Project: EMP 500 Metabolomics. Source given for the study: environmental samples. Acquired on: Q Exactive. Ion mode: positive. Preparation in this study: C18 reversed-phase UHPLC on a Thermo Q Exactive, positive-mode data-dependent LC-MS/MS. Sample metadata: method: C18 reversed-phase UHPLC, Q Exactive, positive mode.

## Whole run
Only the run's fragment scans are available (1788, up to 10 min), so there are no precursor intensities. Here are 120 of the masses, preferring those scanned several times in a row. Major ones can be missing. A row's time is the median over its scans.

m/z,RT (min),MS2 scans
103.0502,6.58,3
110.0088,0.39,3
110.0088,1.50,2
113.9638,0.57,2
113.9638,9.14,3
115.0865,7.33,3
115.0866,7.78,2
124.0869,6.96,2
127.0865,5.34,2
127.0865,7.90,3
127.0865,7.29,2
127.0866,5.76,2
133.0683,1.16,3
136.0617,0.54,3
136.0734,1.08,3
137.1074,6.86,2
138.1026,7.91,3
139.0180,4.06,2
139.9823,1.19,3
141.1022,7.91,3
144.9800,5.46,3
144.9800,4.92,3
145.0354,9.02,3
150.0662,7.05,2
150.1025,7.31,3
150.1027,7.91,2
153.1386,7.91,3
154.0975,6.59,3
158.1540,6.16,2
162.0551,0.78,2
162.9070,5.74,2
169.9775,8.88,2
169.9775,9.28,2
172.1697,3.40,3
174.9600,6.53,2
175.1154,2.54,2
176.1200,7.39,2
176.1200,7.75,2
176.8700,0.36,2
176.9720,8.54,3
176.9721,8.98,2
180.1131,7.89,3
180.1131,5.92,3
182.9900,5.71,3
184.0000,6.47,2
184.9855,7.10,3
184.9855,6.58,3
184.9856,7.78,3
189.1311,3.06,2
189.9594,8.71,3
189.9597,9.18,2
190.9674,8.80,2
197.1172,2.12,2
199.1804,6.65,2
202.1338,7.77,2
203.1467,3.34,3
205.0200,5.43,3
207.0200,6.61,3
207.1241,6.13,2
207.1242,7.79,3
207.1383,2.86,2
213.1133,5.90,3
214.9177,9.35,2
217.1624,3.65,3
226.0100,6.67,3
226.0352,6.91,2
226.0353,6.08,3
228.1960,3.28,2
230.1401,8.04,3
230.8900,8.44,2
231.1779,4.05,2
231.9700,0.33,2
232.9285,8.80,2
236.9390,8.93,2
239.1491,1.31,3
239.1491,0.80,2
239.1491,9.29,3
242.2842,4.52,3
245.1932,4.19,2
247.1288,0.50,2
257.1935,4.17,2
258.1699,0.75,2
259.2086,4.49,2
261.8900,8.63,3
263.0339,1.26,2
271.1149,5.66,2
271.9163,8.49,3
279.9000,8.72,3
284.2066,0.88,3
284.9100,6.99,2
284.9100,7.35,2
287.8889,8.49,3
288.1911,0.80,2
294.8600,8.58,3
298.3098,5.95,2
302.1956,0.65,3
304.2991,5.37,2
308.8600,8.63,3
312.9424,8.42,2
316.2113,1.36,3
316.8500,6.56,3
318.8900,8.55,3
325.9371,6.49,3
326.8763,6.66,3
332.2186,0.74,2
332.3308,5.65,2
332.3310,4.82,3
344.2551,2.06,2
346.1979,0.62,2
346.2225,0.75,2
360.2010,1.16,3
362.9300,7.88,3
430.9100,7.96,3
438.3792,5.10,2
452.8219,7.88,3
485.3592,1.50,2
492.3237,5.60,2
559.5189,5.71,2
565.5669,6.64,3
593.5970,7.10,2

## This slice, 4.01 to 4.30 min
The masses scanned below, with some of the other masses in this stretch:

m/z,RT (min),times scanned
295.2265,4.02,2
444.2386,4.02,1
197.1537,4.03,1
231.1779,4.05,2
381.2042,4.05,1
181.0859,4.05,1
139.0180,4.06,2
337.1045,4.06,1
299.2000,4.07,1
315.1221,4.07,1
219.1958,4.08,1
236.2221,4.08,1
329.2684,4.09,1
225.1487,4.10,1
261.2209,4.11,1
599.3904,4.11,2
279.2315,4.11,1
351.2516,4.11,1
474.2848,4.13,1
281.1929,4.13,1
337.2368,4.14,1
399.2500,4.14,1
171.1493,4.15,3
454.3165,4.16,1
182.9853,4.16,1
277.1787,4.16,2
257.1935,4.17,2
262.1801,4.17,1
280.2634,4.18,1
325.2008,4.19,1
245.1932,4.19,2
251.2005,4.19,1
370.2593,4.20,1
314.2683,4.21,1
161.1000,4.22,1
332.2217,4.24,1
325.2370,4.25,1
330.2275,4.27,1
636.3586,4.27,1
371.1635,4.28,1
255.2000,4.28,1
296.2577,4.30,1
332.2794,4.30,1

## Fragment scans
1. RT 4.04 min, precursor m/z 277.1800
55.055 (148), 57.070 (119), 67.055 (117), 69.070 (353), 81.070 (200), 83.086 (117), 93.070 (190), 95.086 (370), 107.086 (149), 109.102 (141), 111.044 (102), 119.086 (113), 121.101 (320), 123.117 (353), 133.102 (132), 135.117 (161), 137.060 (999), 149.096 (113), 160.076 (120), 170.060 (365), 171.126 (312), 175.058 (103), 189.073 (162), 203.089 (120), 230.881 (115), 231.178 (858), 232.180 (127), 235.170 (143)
Composition C17H25O3+; not identified further.
Annotated peaks: 235.170: C15H23O2+ (loss of C2H2O); 149.096: C10H13O+; 137.060: C8H9O2+; 135.117: C10H15+; 133.102: C10H13+; 123.117: C9H15+; 121.101: C9H13+; 119.086: C9H11+; 111.044: C6H7O2+; 109.102: C8H13+; 107.086: C8H11+; 95.086: C7H11+; 93.070: C7H9+; 83.086: C6H11+; 81.070: C6H9+; 69.070: C5H9+; 67.055: C5H7+; 57.070: C4H9+; 55.055: C4H7+
Possible structures for C17H24O3 [M+H]+ (probability): shogaol, CCCCCC=CC(=O)CCc1ccc(O)c(OC)c1 10%; other 90%

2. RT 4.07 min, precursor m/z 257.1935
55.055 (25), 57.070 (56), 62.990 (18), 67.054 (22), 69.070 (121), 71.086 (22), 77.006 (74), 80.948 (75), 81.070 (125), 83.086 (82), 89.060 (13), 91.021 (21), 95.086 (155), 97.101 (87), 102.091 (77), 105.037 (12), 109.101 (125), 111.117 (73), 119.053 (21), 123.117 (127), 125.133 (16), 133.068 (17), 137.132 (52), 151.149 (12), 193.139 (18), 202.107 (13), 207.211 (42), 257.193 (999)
Fragments with one fitting formula: 151.149 C11H19+, 137.132 C10H17+, 125.133 C9H17+, 123.117 C9H15+, 111.117 C8H15+, 109.101 C8H13+, 97.101 C7H13+, 95.086 C7H11+, 83.086 C6H11+, 81.070 C6H9+, 71.086 C5H11+, 69.070 C5H9+, 67.054 C5H7+, 57.070 C4H9+, 55.055 C4H7+.

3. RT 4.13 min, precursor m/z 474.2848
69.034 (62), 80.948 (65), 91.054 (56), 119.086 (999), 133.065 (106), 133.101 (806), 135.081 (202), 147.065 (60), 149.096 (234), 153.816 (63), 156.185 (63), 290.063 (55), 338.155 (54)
Ion formula probably C27H40NO6+.
Annotated peaks: 149.096: C10H13O+; 147.065: C6H11O4+; 135.081: C9H11O+; 133.101: C10H13+; 133.065: C9H9O+; 119.086: C9H11+; 91.054: C7H7+; 69.034: C4H5O+

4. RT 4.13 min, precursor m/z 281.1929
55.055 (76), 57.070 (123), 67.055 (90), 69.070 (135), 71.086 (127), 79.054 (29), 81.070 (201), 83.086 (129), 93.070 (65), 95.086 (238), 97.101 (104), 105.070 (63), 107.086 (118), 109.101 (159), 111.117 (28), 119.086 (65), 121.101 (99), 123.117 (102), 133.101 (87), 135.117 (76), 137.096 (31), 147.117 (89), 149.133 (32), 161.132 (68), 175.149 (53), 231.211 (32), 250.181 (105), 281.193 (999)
Fragments with one fitting formula: 161.132 C12H17+, 149.133 C11H17+, 147.117 C11H15+, 135.117 C10H15+, 133.101 C10H13+, 123.117 C9H15+, 121.101 C9H13+, 119.086 C9H11+, 111.117 C8H15+, 109.101 C8H13+, 107.086 C8H11+, 105.070 C8H9+, 97.101 C7H13+, 95.086 C7H11+, 93.070 C7H9+, 83.086 C6H11+, 81.070 C6H9+, 79.054 C6H7+, 71.086 C5H11+, 69.070 C5H9+, 67.055 C5H7+, 57.070 C4H9+, 55.055 C4H7+.

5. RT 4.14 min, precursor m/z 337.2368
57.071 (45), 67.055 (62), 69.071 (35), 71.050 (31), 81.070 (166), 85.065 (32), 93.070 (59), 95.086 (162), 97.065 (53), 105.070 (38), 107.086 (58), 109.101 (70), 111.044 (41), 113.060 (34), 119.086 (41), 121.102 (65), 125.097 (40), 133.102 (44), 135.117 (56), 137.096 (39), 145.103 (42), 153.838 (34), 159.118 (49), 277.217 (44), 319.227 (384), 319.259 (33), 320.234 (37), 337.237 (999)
Ion formula probably C18H34NaO4+.
Annotated peaks: 337.237: precursor; 277.217: C18H29O2+; 137.096: C9H13O+; 135.117: C10H15+; 133.102: C10H13+; 125.097: C8H13O+; 121.102: C9H13+; 119.086: C9H11+; 113.060: C6H9O2+; 111.044: C6H7O2+; 109.101: C8H13+; 107.086: C8H11+; 105.070: C8H9+; 97.065: C6H9O+; 95.086: C7H11+; 93.070: C7H9+; 85.065: C5H9O+; 81.070: C6H9+; 71.050: C4H7O+; 69.071: C5H9+; 67.055: C5H7+; 57.071: C4H9+

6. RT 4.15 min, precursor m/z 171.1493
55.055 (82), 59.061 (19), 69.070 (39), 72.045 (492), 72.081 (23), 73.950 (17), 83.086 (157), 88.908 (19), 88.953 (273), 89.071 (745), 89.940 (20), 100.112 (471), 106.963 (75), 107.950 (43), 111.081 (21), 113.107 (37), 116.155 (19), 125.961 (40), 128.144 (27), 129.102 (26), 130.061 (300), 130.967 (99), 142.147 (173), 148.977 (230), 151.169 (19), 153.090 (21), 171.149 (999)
C9H19N2O+; most likely C9H18N2O as [M+H]+. No structure assigned.
Annotated peaks: 171.149: precursor; 113.107: C6H13N2+ (loss of C3H6O); 100.112: C6H14N+ (loss of C3H5NO); 89.071: C3H9N2O+ (loss of C6H10); 83.086: C6H11+ (loss of C3H8N2O); 72.045: C3H6NO+ (loss of C6H13N); 69.070: C5H9+; 55.055: C4H7+

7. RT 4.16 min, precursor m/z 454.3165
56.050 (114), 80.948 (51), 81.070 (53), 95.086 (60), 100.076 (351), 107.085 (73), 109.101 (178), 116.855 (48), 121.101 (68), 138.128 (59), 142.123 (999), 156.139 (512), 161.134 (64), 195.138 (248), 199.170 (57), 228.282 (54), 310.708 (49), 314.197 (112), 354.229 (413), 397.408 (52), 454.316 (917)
C25H44NO6+; most likely C25H43NO6 as [M+H]+. No structure assigned.
Annotated peaks: 454.316: precursor; 354.229: C19H32NO5+; 314.197: C16H28NO5+; 199.170: C12H23O2+; 195.138: C12H19O2+; 156.139: C9H18NO+; 142.123: C8H16NO+; 138.128: C9H16N+; 121.101: C9H13+; 109.101: C8H13+; 107.085: C8H11+; 100.076: C5H10NO+; 95.086: C7H11+; 81.070: C6H9+; 56.050: C3H6N+

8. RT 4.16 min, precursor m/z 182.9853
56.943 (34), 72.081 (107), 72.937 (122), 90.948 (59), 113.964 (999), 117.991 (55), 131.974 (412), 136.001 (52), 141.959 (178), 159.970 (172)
Likely inorganic or metal-containing ion.

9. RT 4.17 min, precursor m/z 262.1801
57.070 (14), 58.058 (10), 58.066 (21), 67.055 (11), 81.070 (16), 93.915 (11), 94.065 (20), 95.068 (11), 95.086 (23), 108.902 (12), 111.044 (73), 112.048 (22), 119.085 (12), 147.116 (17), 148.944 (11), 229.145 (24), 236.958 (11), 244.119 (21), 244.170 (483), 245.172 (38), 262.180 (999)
C16H24NO2+; most likely C16H23NO2 as [M+H]+. No structure assigned.
Annotated peaks: 262.180: precursor; 244.170: C16H22NO+ (loss of H2O); 111.044: C6H7O2+; 95.086: C7H11+; 94.065: C6H8N+; 58.066: C3H8N+

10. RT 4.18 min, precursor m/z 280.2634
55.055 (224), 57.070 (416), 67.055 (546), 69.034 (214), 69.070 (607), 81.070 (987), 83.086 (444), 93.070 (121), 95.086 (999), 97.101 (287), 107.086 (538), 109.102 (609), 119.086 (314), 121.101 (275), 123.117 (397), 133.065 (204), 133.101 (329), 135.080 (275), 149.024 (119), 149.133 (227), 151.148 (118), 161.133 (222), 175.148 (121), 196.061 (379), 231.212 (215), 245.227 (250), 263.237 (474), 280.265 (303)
Tentatively the lipid FA 18:2 amide (C18H33NO, [M+H]+).
Annotated peaks: 280.265: precursor; 263.237: C18H31O+ (loss of NH3); 245.227: C18H29+ (loss of H2O + NH3); 231.212: C17H27+; 151.148: C11H19+; 149.133: C11H17+; 135.080: C9H11O+; 133.101: C10H13+; 123.117: C9H15+; 121.101: C9H13+; 119.086: C9H11+; 109.102: C8H13+; 107.086: C8H11+; 97.101: C7H13+; 95.086: C7H11+; 93.070: C7H9+; 83.086: C6H11+; 81.070: C6H9+; 69.070: C5H9+; 69.034: C4H5O+; 67.055: C5H7+; 57.070: C4H9+; 55.055: C4H7+

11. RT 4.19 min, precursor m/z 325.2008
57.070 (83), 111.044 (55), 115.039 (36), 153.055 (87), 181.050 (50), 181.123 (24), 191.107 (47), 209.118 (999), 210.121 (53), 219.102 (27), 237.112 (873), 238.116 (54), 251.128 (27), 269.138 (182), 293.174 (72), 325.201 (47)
C18H29O5+; most likely C18H28O5 as [M+H]+. No structure assigned.
Annotated peaks: 325.201: precursor; 293.174: C17H25O4+ (loss of CH4O); 269.138: C14H21O5+ (loss of C4H8); 237.112: C13H17O4+ (loss of C5H12O); 209.118: C12H17O3+; 191.107: C12H15O2+; 181.050: C9H9O4+; 153.055: C8H9O3+; 111.044: C6H7O2+; 57.070: C4H9+

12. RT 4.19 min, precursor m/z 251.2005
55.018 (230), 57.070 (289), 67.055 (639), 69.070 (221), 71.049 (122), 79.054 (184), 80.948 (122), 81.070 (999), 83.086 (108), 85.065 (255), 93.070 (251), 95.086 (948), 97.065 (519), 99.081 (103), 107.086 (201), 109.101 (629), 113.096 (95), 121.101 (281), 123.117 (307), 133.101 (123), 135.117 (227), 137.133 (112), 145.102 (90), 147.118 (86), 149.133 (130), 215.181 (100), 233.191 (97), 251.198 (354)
Composition C16H27O2+; not identified further. Class: Fatty Acyls.
Annotated peaks: 251.198: precursor; 233.191: C16H25O+ (loss of H2O); 215.181: C16H23+ (loss of 2 H2O); 149.133: C11H17+; 147.118: C11H15+; 137.133: C10H17+; 135.117: C10H15+; 133.101: C10H13+; 123.117: C9H15+; 121.101: C9H13+; 113.096: C7H13O+; 109.101: C8H13+; 107.086: C8H11+; 99.081: C6H11O+; 97.065: C6H9O+; 95.086: C7H11+; 93.070: C7H9+; 85.065: C5H9O+; 83.086: C6H11+; 81.070: C6H9+; 79.054: C6H7+; 71.049: C4H7O+; 69.070: C5H9+; 67.055: C5H7+; 57.070: C4H9+; 55.018: C3H3O+

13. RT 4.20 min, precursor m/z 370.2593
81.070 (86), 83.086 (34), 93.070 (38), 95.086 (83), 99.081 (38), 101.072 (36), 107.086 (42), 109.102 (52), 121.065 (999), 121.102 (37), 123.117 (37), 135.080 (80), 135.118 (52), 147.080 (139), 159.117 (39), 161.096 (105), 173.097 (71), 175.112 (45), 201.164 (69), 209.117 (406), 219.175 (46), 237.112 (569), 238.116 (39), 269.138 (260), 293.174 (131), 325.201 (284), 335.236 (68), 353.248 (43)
Ion formula probably C20H36NO5+.
Annotated peaks: 325.201: C18H29O5+ (loss of C2H7N); 293.174: C17H25O4+; 269.138: C14H21O5+; 219.175: C15H23O+; 209.117: C12H17O3+; 201.164: C15H21+; 175.112: C12H15O+; 173.097: C12H13O+; 161.096: C11H13O+; 147.080: C10H11O+; 135.118: C10H15+; 135.080: C9H11O+; 121.065: C8H9O+; 109.102: C8H13+; 107.086: C8H11+; 95.086: C7H11+; 81.070: C6H9+

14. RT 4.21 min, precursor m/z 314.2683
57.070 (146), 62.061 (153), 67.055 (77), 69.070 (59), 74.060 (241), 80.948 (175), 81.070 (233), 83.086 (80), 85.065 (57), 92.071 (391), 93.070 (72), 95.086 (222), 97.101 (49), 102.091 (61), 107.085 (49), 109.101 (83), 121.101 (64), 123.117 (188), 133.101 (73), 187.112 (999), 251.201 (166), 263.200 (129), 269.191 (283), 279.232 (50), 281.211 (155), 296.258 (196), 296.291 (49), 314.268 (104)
Ion formula probably C18H36NO3+.
Annotated peaks: 314.268: precursor; 296.258: C18H34NO2+ (loss of H2O); 279.232: C18H31O2+ (loss of H2O + NH3); 251.201: C16H27O2+; 133.101: C10H13+; 123.117: C9H15+; 121.101: C9H13+; 109.101: C8H13+; 107.085: C8H11+; 97.101: C7H13+; 95.086: C7H11+; 93.070: C7H9+; 85.065: C5H9O+; 83.086: C6H11+; 81.070: C6H9+; 69.070: C5H9+; 67.055: C5H7+; 57.070: C4H9+

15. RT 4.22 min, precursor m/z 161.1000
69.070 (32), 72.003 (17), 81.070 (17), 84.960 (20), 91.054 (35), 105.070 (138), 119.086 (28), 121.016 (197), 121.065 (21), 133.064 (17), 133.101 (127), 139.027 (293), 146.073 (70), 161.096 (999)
Fragments with one fitting formula: 69.070 C5H9+.

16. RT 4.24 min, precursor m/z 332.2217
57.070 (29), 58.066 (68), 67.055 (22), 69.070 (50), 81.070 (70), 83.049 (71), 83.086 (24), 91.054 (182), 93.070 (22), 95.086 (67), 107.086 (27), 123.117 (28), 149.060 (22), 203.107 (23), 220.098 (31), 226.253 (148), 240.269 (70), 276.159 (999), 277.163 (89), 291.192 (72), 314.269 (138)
Composition C20H30NO3+; not identified further.
Annotated peaks: 276.159: C16H22NO3+ (loss of C4H8); 95.086: C7H11+; 91.054: C7H7+; 83.049: C5H7O+; 81.070: C6H9+; 69.070: C5H9+; 58.066: C3H8N+

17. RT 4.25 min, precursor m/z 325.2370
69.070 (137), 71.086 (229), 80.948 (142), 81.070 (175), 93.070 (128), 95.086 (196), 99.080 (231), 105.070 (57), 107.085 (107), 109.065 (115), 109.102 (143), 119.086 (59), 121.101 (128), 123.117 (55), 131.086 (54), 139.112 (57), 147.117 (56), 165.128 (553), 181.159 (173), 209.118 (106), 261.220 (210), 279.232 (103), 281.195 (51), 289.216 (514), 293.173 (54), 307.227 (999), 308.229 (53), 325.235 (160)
C19H33O4+; most likely C19H32O4 as [M+H]+. No structure assigned.
Annotated peaks: 325.235: precursor; 307.227: C19H31O3+ (loss of H2O); 289.216: C19H29O2+ (loss of 2 H2O); 279.232: C18H31O2+ (loss of CH2O2); 209.118: C12H17O3+; 181.159: C12H21O+; 165.128: C11H17O+; 147.117: C11H15+; 139.112: C9H15O+; 131.086: C10H11+; 123.117: C9H15+; 121.101: C9H13+; 119.086: C9H11+; 109.102: C8H13+; 109.065: C7H9O+; 107.085: C8H11+; 105.070: C8H9+; 99.080: C6H11O+; 95.086: C7H11+; 93.070: C7H9+; 81.070: C6H9+; 71.086: C5H11+; 69.070: C5H9+

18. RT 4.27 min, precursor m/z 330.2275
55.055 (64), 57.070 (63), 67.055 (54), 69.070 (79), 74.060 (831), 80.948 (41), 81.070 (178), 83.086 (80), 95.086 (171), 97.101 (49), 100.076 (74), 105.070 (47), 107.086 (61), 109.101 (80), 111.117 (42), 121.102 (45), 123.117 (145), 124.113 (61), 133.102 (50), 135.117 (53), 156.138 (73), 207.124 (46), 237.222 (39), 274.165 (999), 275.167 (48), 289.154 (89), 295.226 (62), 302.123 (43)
C17H32NO5+; most likely C17H31NO5 as [M+H]+. No structure assigned.
Annotated peaks: 274.165: C13H24NO5+ (loss of C4H8); 207.124: C9H19O5+; 156.138: C9H18NO+; 135.117: C10H15+; 133.102: C10H13+; 124.113: C8H14N+; 123.117: C9H15+; 121.102: C9H13+; 111.117: C8H15+; 109.101: C8H13+; 107.086: C8H11+; 105.070: C8H9+; 100.076: C5H10NO+; 97.101: C7H13+; 95.086: C7H11+; 83.086: C6H11+; 81.070: C6H9+; 74.060: C3H8NO+; 69.070: C5H9+; 67.055: C5H7+; 57.070: C4H9+; 55.055: C4H7+
Possible structures for C17H31NO5 [M+H]+ (probability): CC(=O)CC(=O)OC1CC(C)(C)N(OCC(C)(C)O)C(C)(C)C1 16%; CC(C)(C)OC(=O)CCC(=O)OC1CC(C)(C)N(O)C(C)(C)C1 (in silico) 15%; other 69%

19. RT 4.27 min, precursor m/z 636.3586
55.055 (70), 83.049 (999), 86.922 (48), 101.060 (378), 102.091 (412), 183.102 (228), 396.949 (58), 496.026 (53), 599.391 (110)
Ion formula probably C30H54NO13+.
Annotated peaks: 183.102: C10H15O3+; 101.060: C5H9O2+; 83.049: C5H7O+; 55.055: C4H7+

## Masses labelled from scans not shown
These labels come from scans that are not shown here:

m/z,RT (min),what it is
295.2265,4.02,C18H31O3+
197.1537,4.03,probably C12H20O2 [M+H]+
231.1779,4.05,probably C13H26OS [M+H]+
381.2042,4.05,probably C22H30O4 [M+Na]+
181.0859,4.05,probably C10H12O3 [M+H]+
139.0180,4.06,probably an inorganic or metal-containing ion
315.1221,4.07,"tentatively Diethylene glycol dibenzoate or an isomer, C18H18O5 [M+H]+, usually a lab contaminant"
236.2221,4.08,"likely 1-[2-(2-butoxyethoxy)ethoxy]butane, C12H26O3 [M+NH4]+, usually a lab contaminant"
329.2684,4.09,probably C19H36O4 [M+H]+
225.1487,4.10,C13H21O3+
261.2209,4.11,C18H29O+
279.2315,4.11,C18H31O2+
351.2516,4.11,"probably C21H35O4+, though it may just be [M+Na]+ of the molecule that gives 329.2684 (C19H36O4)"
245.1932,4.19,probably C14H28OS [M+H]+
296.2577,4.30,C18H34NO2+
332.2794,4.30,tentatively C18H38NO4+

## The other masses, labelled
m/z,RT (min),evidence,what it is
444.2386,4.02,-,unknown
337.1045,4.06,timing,"probably [M+Na]+ of the molecule that gives 315.1221 (tentatively Diethylene glycol dibenzoate or an isomer), usually a lab contaminant"
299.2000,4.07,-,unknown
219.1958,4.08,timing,"probably [M+H]+ of the molecule that gives 236.2221 (likely 1-[2-(2-butoxyethoxy)ethoxy]butane), usually a lab contaminant"
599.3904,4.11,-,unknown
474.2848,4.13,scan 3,tentatively C27H40NO6+
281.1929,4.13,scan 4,unknown
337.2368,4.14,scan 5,tentatively C18H34NaO4+
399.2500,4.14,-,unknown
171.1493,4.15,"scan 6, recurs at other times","probably C9H18N2O [M+H]+ (perhaps background, or a peak's tail)"
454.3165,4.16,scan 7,probably C25H43NO6 [M+H]+
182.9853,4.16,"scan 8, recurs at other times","probably an inorganic or metal-containing ion (perhaps background, or a peak's tail)"
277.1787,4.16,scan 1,C17H25O3+
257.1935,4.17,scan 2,unknown
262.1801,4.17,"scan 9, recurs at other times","probably C16H23NO2 [M+H]+ (perhaps background, or a peak's tail)"
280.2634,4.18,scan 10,"tentatively FA 18:2 amide, C18H33NO [M+H]+"
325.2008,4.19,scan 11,probably C18H28O5 [M+H]+
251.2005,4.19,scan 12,C16H27O2+
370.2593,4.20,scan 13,tentatively C20H36NO5+
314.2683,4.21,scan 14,tentatively C18H36NO3+
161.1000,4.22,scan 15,unknown
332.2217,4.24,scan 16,C20H30NO3+
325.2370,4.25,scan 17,probably C19H32O4 [M+H]+
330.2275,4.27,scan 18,probably C17H31NO5 [M+H]+
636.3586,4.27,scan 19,tentatively C30H54NO13+
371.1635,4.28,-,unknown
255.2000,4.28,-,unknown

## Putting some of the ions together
- At 4.07 min, 2 masses probably come from one molecule, tentatively Diethylene glycol dibenzoate or an isomer (C18H18O5), usually a lab contaminant: 315.1221 [M+H]+ and 337.1045 [M+Na]+.
- At 4.08 min, 2 masses probably come from one molecule, likely 1-[2-(2-butoxyethoxy)ethoxy]butane (C12H26O3), usually a lab contaminant: 236.2221 [M+NH4]+ and 219.1958 [M+H]+.